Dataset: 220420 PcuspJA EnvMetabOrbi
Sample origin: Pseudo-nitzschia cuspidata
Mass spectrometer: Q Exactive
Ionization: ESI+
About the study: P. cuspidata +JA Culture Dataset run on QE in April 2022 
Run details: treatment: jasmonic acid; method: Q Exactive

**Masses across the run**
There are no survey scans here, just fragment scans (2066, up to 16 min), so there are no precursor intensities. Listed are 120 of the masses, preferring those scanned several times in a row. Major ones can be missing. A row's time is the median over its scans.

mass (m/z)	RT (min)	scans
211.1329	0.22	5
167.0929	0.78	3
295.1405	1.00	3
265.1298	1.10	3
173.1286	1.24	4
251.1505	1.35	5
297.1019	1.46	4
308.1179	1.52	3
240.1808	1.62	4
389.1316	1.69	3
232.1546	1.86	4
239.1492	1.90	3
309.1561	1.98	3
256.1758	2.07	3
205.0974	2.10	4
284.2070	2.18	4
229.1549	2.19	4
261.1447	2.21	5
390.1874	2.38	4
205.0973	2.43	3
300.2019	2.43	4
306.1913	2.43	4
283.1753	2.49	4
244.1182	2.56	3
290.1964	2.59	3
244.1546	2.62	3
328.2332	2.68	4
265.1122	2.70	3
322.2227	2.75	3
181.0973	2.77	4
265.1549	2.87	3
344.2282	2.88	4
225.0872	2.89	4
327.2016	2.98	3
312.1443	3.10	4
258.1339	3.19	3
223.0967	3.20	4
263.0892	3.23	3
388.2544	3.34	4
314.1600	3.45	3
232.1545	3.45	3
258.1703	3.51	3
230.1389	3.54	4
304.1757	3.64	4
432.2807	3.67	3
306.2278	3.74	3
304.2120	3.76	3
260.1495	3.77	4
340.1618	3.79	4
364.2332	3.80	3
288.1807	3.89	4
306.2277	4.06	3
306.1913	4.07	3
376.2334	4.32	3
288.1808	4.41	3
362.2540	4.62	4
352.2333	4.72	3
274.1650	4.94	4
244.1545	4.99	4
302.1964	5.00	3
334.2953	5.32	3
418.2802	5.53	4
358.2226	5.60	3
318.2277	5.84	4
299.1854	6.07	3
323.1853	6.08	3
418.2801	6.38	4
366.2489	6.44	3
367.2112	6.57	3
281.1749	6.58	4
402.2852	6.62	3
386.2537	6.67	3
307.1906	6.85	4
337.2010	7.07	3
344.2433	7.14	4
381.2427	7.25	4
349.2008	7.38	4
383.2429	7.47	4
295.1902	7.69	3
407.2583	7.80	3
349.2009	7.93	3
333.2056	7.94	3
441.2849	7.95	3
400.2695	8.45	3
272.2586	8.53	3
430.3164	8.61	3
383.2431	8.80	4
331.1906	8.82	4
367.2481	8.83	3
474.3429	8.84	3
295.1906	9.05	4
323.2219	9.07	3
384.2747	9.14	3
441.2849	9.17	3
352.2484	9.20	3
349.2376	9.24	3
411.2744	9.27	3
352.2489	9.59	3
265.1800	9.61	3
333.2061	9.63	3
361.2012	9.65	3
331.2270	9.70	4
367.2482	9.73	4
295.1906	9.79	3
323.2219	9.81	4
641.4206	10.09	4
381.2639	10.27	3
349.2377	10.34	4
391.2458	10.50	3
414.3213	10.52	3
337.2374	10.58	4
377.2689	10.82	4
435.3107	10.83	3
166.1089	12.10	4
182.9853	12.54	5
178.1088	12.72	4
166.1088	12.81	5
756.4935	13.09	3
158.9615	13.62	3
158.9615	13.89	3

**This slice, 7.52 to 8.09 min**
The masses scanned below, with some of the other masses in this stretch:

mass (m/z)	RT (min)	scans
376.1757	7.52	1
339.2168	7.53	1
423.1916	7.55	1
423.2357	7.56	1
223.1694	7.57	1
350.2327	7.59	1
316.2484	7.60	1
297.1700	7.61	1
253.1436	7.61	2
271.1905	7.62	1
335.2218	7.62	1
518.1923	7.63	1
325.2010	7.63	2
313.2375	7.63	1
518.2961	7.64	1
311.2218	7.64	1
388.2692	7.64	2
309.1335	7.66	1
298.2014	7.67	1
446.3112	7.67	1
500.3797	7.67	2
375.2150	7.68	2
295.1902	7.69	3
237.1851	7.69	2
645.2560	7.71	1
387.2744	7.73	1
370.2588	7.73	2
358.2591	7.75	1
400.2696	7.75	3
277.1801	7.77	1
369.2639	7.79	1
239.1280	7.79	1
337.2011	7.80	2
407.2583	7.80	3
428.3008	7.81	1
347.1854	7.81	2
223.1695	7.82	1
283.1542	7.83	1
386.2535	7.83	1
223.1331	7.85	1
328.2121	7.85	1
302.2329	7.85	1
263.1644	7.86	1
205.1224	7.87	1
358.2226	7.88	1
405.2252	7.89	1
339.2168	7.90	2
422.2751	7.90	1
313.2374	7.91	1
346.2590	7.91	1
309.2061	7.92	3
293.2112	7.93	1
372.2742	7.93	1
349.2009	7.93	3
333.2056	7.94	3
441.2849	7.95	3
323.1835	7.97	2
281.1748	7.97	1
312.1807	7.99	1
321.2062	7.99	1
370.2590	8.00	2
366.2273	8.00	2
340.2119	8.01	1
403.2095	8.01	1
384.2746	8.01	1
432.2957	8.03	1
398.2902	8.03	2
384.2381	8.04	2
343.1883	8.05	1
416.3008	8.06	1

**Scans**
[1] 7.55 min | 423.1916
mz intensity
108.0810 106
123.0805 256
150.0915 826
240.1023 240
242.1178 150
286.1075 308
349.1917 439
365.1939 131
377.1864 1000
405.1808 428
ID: Likely formula C24H26N2O5 ([M+H]+, ion C24H27N2O5+).
Peaks: 405.1808 C24H25N2O4+ (loss of H2O); 377.1864 C23H25N2O3+ (loss of CH2O2); 349.1917 C22H25N2O2+ (loss of C2H2O3); 286.1075 C16H16NO4+ (loss of C8H11NO); 242.1178 C15H16NO2+ (loss of C9H11NO3); 240.1023 C15H14NO2+ (loss of C9H13NO3); 150.0915 C9H12NO+; 108.0810 C7H10N+

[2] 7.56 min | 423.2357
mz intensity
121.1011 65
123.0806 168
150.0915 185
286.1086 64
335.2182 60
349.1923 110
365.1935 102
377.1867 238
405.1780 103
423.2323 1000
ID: Low-mass fragments fit 150.0915 C9H12NO+. No confident formula. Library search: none.

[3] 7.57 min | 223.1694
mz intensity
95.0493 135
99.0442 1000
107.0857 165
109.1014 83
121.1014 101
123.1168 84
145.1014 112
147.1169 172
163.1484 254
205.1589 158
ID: Likely formula C14H22O2 ([M+H]+, ion C14H23O2+).
Peaks: 205.1589 C14H21O+ (loss of H2O); 163.1484 C12H19+ (loss of C2H4O2); 147.1169 C11H15+ (loss of C3H8O2); 145.1014 C11H13+; 123.1168 C9H15+ (loss of C5H8O2); 109.1014 C8H13+ (loss of C6H10O2); 107.0857 C8H11+ (loss of C6H12O2); 99.0442 C5H7O2+ (loss of C9H16); 95.0493 C6H7O+ (loss of C8H16O)

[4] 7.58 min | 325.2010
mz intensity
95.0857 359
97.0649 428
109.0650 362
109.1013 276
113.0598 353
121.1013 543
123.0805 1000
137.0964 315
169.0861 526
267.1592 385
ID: Composition C18H29O5+; not identified further.
Peaks: 267.1592 C15H23O4+ (loss of C3H6O); 169.0861 C9H13O3+ (loss of C9H16O2); 113.0598 C6H9O2+; 109.1013 C8H13+; 109.0650 C7H9O+; 97.0649 C6H9O+; 95.0857 C7H11+

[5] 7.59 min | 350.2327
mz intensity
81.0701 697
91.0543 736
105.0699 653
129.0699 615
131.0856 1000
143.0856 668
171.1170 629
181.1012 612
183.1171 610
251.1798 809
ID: Composition C20H32NO4+; not identified further.
Peaks: 251.1798 C19H23+; 183.1171 C14H15+; 181.1012 C14H13+; 171.1170 C13H15+ (loss of C7H17NO4); 143.0856 C11H11+; 131.0856 C10H11+; 129.0699 C10H9+; 105.0699 C8H9+; 91.0543 C7H7+; 81.0701 C6H9+

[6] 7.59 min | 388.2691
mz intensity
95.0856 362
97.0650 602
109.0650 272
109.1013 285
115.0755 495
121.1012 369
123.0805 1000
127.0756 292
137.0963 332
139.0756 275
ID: Likely formula C20H34O6 ([M+NH4]+, ion C20H38NO6+).
Peaks: 139.0756 C8H11O2+; 127.0756 C7H11O2+; 115.0755 C6H11O2+; 109.1013 C8H13+; 109.0650 C7H9O+; 97.0650 C6H9O+; 95.0856 C7H11+

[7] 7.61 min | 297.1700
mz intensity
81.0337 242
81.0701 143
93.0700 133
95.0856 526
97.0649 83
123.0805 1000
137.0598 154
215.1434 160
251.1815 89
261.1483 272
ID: Composition C16H25O5+; not identified further.
Peaks: 261.1483 C16H21O3+ (loss of 2 H2O); 215.1434 C15H19O+; 137.0598 C8H9O2+ (loss of C8H16O3); 97.0649 C6H9O+; 95.0856 C7H11+; 93.0700 C7H9+; 81.0701 C6H9+; 81.0337 C5H5O+

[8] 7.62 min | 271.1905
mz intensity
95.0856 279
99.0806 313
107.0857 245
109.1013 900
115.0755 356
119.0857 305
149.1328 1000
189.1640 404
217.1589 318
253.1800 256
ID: Likely formula C15H26O4 ([M+H]+, ion C15H27O4+).
Peaks: 253.1800 C15H25O3+ (loss of H2O); 217.1589 C15H21O+ (loss of 3 H2O); 189.1640 C14H21+; 149.1328 C11H17+ (loss of C4H10O4); 119.0857 C9H11+; 115.0755 C6H11O2+ (loss of C9H16O2); 109.1013 C8H13+ (loss of C7H14O4); 107.0857 C8H11+ (loss of C7H16O4); 99.0806 C6H11O+ (loss of C9H16O3); 95.0856 C7H11+ (loss of C8H16O4)

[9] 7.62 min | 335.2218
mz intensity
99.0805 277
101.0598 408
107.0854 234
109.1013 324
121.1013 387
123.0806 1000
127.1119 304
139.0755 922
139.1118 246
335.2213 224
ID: Composition C20H31O4+; not identified further.
Peaks: 335.2213 precursor; 139.1118 C9H15O+ (loss of C11H16O3); 139.0755 C8H11O2+ (loss of C12H20O2); 127.1119 C8H15O+; 109.1013 C8H13+; 107.0854 C8H11+; 101.0598 C5H9O2+; 99.0805 C6H11O+

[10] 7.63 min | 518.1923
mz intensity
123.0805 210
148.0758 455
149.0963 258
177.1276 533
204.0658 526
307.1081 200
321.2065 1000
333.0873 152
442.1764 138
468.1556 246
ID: Low-mass fragments fit 149.0963 C10H13O+. No confident formula. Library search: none.

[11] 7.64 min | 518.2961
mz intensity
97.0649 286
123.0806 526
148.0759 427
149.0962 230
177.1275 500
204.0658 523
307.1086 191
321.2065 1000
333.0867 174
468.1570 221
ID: Best ion formula, uncertain: C25H44NO10+.
Possible structures for C25H43NO10 [M+H]+ (probability): 0.15 Mycalamide B, C=C1CC(OC)(C(O)C(=O)NC2OCOC3C2OC(CC(CO)OC)C(C)(C)C3OC)OC(C)C1C; 0.85 not listed
Peaks: 321.2065 C19H29O4+ (loss of C6H15NO6); 204.0658 C11H10NO3+; 177.1275 C12H17O+; 149.0962 C10H13O+; 148.0759 C9H10NO+; 97.0649 C6H9O+

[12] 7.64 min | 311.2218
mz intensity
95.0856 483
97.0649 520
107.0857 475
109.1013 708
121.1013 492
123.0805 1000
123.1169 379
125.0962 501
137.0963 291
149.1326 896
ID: Composition C18H31O4+; not identified further.
Peaks: 149.1326 C11H17+ (loss of C7H14O4); 125.0962 C8H13O+ (loss of C10H18O3); 123.1169 C9H15+ (loss of C9H16O4); 109.1013 C8H13+; 107.0857 C8H11+; 97.0649 C6H9O+; 95.0856 C7H11+

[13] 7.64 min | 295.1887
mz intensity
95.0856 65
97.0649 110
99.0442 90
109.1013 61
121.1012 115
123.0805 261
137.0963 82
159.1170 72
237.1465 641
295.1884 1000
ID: Low-mass fragments fit 109.1013 C8H13+, 99.0442 C5H7O2+, 97.0649 C6H9O+, 95.0856 C7H11+. No confident formula. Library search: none.

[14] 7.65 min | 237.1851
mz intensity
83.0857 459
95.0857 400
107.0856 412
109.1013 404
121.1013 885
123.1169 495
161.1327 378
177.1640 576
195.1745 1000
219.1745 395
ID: Composition C15H25O2+; not identified further.
Peaks: 219.1745 C15H23O+ (loss of H2O); 195.1745 C13H23O+ (loss of C2H2O); 177.1640 C13H21+ (loss of C2H4O2); 161.1327 C12H17+ (loss of C3H8O2); 123.1169 C9H15+ (loss of C6H10O2); 109.1013 C8H13+ (loss of C7H12O2); 107.0856 C8H11+ (loss of C7H14O2); 95.0857 C7H11+ (loss of C8H14O2); 83.0857 C6H11+ (loss of C9H14O2)

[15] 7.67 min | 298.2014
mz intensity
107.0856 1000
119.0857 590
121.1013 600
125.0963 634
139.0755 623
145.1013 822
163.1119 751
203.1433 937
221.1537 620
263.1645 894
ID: Composition C16H28NO4+; not identified further.
Peaks: 263.1645 C16H23O3+ (loss of H2O + NH3); 221.1537 C14H21O2+ (loss of C2H7NO2); 203.1433 C14H19O+; 163.1119 C11H15O+ (loss of C5H13NO3); 145.1013 C11H13+; 139.0755 C8H11O2+ (loss of C8H17NO2); 125.0963 C8H13O+ (loss of C8H15NO3); 119.0857 C9H11+ (loss of C7H17NO4); 107.0856 C8H11+ (loss of C8H17NO4)

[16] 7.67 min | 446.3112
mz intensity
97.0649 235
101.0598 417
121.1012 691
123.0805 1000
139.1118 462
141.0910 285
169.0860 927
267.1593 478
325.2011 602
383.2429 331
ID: Low-mass fragments fit 169.0860 C9H13O3+, 141.0910 C8H13O2+, 139.1118 C9H15O+, 101.0598 C5H9O2+, 97.0649 C6H9O+. Candidate ion formulas, none certain: C23H44NO7+ 0.47. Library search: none.

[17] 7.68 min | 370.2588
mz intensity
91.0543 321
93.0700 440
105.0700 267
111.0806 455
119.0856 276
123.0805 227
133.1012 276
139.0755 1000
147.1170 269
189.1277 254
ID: Composition C20H36NO5+; not identified further.
Peaks: 189.1277 C13H17O+; 147.1170 C11H15+; 139.0755 C8H11O2+; 119.0856 C9H11+; 111.0806 C7H11O+; 105.0700 C8H9+; 93.0700 C7H9+; 91.0543 C7H7+

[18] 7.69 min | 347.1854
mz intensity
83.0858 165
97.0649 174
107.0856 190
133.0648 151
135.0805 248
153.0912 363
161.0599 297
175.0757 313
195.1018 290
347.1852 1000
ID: Composition C20H27O5+; not identified further.
Peaks: 347.1852 precursor; 195.1018 C11H15O3+ (loss of C9H12O2); 175.0757 C11H11O2+ (loss of C9H16O3); 161.0599 C10H9O2+ (loss of C10H18O3); 153.0912 C9H13O2+ (loss of C11H14O3); 135.0805 C9H11O+; 133.0648 C9H9O+; 107.0856 C8H11+; 97.0649 C6H9O+; 83.0858 C6H11+

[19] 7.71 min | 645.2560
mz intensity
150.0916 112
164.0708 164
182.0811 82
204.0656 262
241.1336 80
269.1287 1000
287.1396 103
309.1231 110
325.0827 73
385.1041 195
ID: Likely formula C34H36N4O9 ([M+H]+, ion C34H37N4O9+). Likely class: Tetrapyrroles and derivatives.
Peaks: 385.1041 C19H17N2O7+; 325.0827 C17H13N2O5+; 309.1231 C18H17N2O3+; 287.1396 C16H19N2O3+; 269.1287 C16H17N2O2+; 241.1336 C15H17N2O+; 204.0656 C11H10NO3+; 182.0811 C9H12NO3+; 164.0708 C9H10NO2+; 150.0916 C9H12NO+

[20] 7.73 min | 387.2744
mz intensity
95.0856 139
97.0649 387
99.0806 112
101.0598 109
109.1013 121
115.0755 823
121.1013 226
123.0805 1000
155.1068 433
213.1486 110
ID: Composition C21H39O6+; not identified further.
Peaks: 213.1486 C12H21O3+ (loss of C9H18O3); 155.1068 C9H15O2+; 115.0755 C6H11O2+; 109.1013 C8H13+; 101.0598 C5H9O2+; 99.0806 C6H11O+; 97.0649 C6H9O+; 95.0856 C7H11+

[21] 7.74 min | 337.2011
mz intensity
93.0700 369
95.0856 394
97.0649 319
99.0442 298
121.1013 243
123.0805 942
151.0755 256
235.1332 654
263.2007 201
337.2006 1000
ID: Composition C19H29O5+; not identified further. A better scan would help confirm this.
Peaks: 337.2006 precursor; 263.2007 C17H27O2+ (loss of C2H2O3); 235.1332 C14H19O3+ (loss of C5H10O2); 151.0755 C9H11O2+ (loss of C10H18O3); 99.0442 C5H7O2+; 97.0649 C6H9O+; 95.0856 C7H11+; 93.0700 C7H9+

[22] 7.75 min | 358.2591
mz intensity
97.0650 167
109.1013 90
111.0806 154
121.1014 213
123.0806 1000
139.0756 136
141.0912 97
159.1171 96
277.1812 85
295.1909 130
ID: Likely formula C19H32O5 ([M+NH4]+, ion C19H36NO5+).
Peaks: 295.1909 C17H27O4+; 141.0912 C8H13O2+; 139.0756 C8H11O2+; 111.0806 C7H11O+; 109.1013 C8H13+; 97.0650 C6H9O+

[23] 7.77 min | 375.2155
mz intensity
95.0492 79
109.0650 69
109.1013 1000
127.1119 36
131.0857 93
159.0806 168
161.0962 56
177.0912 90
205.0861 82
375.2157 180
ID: Likely formula C20H32O5 ([M+Na]+, ion C20H32NaO5+). A better scan would help confirm this.
Possible structures for C20H32O5 [M+Na]+ (probability): 0.17 Thromboxane A2, CCCCCC(O)C=CC1OC2CC(O2)C1CC=CCCCC(=O)O; 0.83 not listed
Peaks: 375.2157 precursor; 205.0861 C12H13O3+; 177.0912 C11H13O2+ (loss of C9H19NaO3); 161.0962 C11H13O+; 159.0806 C11H11O+; 131.0857 C10H11+; 109.1013 C8H13+; 109.0650 C7H9O+; 95.0492 C6H7O+

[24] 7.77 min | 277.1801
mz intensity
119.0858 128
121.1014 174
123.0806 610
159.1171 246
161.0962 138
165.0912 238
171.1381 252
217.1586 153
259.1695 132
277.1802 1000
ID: Composition C17H25O3+; not identified further.
Peaks: 277.1802 precursor; 259.1695 C17H23O2+ (loss of H2O); 217.1586 C15H21O+ (loss of C2H4O2); 171.1381 C10H19O2+ (loss of C7H6O); 165.0912 C10H13O2+ (loss of C7H12O); 161.0962 C11H13O+ (loss of C6H12O2); 119.0858 C9H11+ (loss of C8H14O3)

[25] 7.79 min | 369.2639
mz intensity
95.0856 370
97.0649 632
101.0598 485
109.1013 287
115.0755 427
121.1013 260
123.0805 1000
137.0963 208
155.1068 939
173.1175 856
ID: Best ion formula, uncertain: C21H37O5+.
Peaks: 173.1175 C9H17O3+ (loss of C12H20O2); 155.1068 C9H15O2+; 115.0755 C6H11O2+; 109.1013 C8H13+; 101.0598 C5H9O2+; 97.0649 C6H9O+; 95.0856 C7H11+

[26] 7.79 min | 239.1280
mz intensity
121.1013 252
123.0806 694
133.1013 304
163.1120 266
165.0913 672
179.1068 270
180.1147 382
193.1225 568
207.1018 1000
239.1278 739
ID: Likely formula C13H18O4 ([M+H]+, ion C13H19O4+).
Peaks: 239.1278 precursor; 207.1018 C12H15O3+ (loss of CH4O); 193.1225 C12H17O2+ (loss of CH2O2); 180.1147 C11H16O2+•; 179.1068 C11H15O2+ (loss of C2H4O2); 165.0913 C10H13O2+ (loss of C3H6O2); 163.1120 C11H15O+ (loss of C2H4O3)

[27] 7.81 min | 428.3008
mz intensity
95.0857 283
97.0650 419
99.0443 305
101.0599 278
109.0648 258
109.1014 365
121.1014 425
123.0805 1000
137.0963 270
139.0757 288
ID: Likely formula C23H38O6 ([M+NH4]+, ion C23H42NO6+).
Peaks: 139.0757 C8H11O2+; 109.1014 C8H13+; 109.0648 C7H9O+; 101.0599 C5H9O2+; 99.0443 C5H7O2+; 97.0650 C6H9O+; 95.0857 C7H11+

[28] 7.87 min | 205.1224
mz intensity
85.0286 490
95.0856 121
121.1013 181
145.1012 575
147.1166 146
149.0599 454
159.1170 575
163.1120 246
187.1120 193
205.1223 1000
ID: Composition C13H17O2+; not identified further.
Peaks: 205.1223 precursor; 187.1120 C13H15O+ (loss of H2O); 163.1120 C11H15O+ (loss of C2H2O); 149.0599 C9H9O2+ (loss of C4H8); 147.1166 C11H15+ (loss of C2H2O2); 145.1012 C11H13+ (loss of C2H4O2); 95.0856 C7H11+ (loss of C6H6O2); 85.0286 C4H5O2+ (loss of C9H12)

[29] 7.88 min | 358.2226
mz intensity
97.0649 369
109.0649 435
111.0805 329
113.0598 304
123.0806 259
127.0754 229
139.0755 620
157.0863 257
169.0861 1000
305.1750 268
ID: Composition C18H32NO6+; not identified further.
Peaks: 305.1750 C18H25O4+ (loss of 2 H2O + NH3); 169.0861 C9H13O3+ (loss of C9H19NO3); 157.0863 C8H13O3+; 139.0755 C8H11O2+; 127.0754 C7H11O2+; 113.0598 C6H9O2+; 111.0805 C7H11O+; 109.0649 C7H9O+; 97.0649 C6H9O+

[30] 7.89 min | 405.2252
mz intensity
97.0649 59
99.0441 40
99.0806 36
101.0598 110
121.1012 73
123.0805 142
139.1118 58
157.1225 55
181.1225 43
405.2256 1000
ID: Likely formula C21H34O6 ([M+Na]+, ion C21H34NaO6+).
Peaks: 405.2256 precursor; 181.1225 C11H17O2+; 157.1225 C9H17O2+; 139.1118 C9H15O+; 101.0598 C5H9O2+; 99.0806 C6H11O+; 99.0441 C5H7O2+; 97.0649 C6H9O+

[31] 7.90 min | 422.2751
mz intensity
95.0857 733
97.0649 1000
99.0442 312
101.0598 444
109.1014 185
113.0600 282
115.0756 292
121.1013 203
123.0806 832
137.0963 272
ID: Likely formula C20H36O8 ([M+NH4]+, ion C20H40NO8+).
Peaks: 115.0756 C6H11O2+; 113.0600 C6H9O2+; 109.1014 C8H13+; 101.0598 C5H9O2+; 99.0442 C5H7O2+; 97.0649 C6H9O+; 95.0857 C7H11+

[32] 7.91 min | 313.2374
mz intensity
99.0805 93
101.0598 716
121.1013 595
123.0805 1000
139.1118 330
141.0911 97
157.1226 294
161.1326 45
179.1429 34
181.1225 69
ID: Best ion formula, uncertain: C18H33O4+.
Peaks: 181.1225 C11H17O2+ (loss of C7H16O2); 161.1326 C12H17+; 157.1226 C9H17O2+ (loss of C9H16O2); 141.0911 C8H13O2+ (loss of C10H20O2); 139.1118 C9H15O+ (loss of C9H18O3); 101.0598 C5H9O2+; 99.0805 C6H11O+

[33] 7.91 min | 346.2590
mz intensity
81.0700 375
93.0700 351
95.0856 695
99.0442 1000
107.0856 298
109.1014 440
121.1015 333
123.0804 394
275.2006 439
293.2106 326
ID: Likely formula C18H32O5 ([M+NH4]+, ion C18H36NO5+).
Peaks: 293.2106 C18H29O3+ (loss of 2 H2O + NH3); 275.2006 C18H27O2+; 109.1014 C8H13+; 107.0856 C8H11+; 99.0442 C5H7O2+; 95.0856 C7H11+; 93.0700 C7H9+; 81.0700 C6H9+

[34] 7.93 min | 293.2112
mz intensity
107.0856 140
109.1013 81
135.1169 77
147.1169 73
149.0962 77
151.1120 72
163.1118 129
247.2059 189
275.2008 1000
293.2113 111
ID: Appears at about the same time as scan 33, and together they fit one molecule, C18H32O5, as [M+NH4]+ there and [M+H-2H2O]+ here. The ion is then C18H29O3+.
Peaks: 293.2113 precursor; 275.2008 C18H27O2+ (loss of H2O); 247.2059 C17H27O+ (loss of CH2O2); 163.1118 C11H15O+ (loss of C7H14O2); 151.1120 C10H15O+ (loss of C8H14O2); 149.0962 C10H13O+ (loss of C8H16O2); 147.1169 C11H15+ (loss of C7H14O3); 135.1169 C10H15+ (loss of C8H14O3); 109.1013 C8H13+ (loss of C10H16O3); 107.0856 C8H11+ (loss of C10H18O3)

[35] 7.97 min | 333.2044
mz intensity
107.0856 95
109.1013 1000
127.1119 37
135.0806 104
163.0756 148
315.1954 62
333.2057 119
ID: Low-mass fragments fit 135.0806 C9H11O+, 109.1013 C8H13+, 107.0856 C8H11+. Candidate ion formulas, none certain: C18H30NaO4+ 0.12. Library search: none.

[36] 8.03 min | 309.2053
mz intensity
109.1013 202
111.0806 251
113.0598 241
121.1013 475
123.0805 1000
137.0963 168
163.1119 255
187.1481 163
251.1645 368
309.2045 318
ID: Composition C18H29O4+; not identified further.
Peaks: 309.2045 precursor; 251.1645 C15H23O3+ (loss of C3H6O); 187.1481 C14H19+ (loss of C4H10O4); 163.1119 C11H15O+ (loss of C7H14O3); 113.0598 C6H9O2+ (loss of C12H20O2); 111.0806 C7H11O+ (loss of C11H18O3); 109.1013 C8H13+

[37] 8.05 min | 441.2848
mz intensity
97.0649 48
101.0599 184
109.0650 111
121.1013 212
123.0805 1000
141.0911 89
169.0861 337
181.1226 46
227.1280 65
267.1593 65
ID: Composition C24H41O7+; not identified further.
Peaks: 267.1593 C15H23O4+ (loss of C9H18O3); 227.1280 C12H19O4+; 181.1226 C11H17O2+; 169.0861 C9H13O3+; 141.0911 C8H13O2+; 109.0650 C7H9O+; 101.0599 C5H9O2+; 97.0649 C6H9O+

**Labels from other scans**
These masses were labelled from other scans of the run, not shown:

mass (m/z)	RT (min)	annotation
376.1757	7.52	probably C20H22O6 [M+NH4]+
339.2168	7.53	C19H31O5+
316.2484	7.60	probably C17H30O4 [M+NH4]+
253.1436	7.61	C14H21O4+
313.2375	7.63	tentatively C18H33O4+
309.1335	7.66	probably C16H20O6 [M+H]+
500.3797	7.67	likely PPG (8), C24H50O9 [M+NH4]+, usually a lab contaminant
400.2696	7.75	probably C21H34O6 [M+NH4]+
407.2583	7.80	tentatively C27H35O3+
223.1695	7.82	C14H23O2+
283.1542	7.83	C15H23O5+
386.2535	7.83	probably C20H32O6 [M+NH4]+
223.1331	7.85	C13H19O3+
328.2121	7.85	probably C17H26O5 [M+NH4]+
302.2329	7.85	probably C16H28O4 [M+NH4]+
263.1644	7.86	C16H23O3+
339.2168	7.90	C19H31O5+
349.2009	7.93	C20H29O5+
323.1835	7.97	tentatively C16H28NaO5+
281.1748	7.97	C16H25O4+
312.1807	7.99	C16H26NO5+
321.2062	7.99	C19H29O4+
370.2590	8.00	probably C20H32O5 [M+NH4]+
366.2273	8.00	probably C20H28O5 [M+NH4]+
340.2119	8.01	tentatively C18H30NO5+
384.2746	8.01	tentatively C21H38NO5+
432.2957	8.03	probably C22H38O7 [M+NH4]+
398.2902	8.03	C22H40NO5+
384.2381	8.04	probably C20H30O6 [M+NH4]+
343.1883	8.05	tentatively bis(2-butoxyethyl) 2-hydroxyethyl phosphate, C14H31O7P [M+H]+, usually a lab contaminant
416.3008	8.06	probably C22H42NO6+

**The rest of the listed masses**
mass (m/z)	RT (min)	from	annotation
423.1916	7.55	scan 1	probably C24H26N2O5 [M+H]+
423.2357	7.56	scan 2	unknown
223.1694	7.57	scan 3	probably C14H22O2 [M+H]+
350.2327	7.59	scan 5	C20H32NO4+
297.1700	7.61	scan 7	C16H25O5+
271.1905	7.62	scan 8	probably C15H26O4 [M+H]+
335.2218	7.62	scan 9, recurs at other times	C20H31O4+ (perhaps background, or a peak's tail)
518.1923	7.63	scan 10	unknown
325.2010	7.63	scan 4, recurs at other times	C18H29O5+ (perhaps background, or a peak's tail)
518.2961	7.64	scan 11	tentatively C25H44NO10+
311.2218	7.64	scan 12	C18H31O4+
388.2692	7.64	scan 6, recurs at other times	probably C20H34O6 [M+NH4]+ (perhaps background, or a peak's tail)
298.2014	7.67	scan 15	C16H28NO4+
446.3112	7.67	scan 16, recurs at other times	unknown (perhaps background, or a peak's tail)
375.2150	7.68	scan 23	probably C20H32O5 [M+Na]+
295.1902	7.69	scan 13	unknown
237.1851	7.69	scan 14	C15H25O2+
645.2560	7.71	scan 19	probably C34H36N4O9 [M+H]+
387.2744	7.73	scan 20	C21H39O6+
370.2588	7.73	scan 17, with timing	probably [M+NH4]+ of the molecule that gives 375.2150 (C20H32O5)
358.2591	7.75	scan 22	probably C19H32O5 [M+NH4]+
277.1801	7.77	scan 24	C17H25O3+
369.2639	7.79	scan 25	tentatively C21H37O5+
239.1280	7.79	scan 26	probably C13H18O4 [M+H]+
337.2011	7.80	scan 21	probably C19H29O5+
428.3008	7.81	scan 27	probably C23H38O6 [M+NH4]+
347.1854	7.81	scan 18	C20H27O5+
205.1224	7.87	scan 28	C13H17O2+
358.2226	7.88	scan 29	C18H32NO6+
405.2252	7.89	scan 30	probably C21H34O6 [M+Na]+
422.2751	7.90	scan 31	probably C20H36O8 [M+NH4]+
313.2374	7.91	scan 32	tentatively C18H33O4+
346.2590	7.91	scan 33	probably C18H32O5 [M+NH4]+
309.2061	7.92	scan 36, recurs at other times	C18H29O4+ (perhaps background, or a peak's tail)
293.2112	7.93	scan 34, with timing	probably [M+H-2H2O]+ of the molecule that gives 346.2590 (C18H32O5)
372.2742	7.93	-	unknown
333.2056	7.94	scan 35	unknown
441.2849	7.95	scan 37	C24H41O7+
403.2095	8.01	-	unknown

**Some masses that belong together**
- At 7.68 min, 2 masses probably come from one molecule, C20H32O5: 375.2150 [M+Na]+ and 370.2588 [M+NH4]+.
- At 7.91 min, 2 masses probably come from one molecule, C18H32O5: 346.2590 [M+NH4]+ and 293.2112 [M+H-2H2O]+.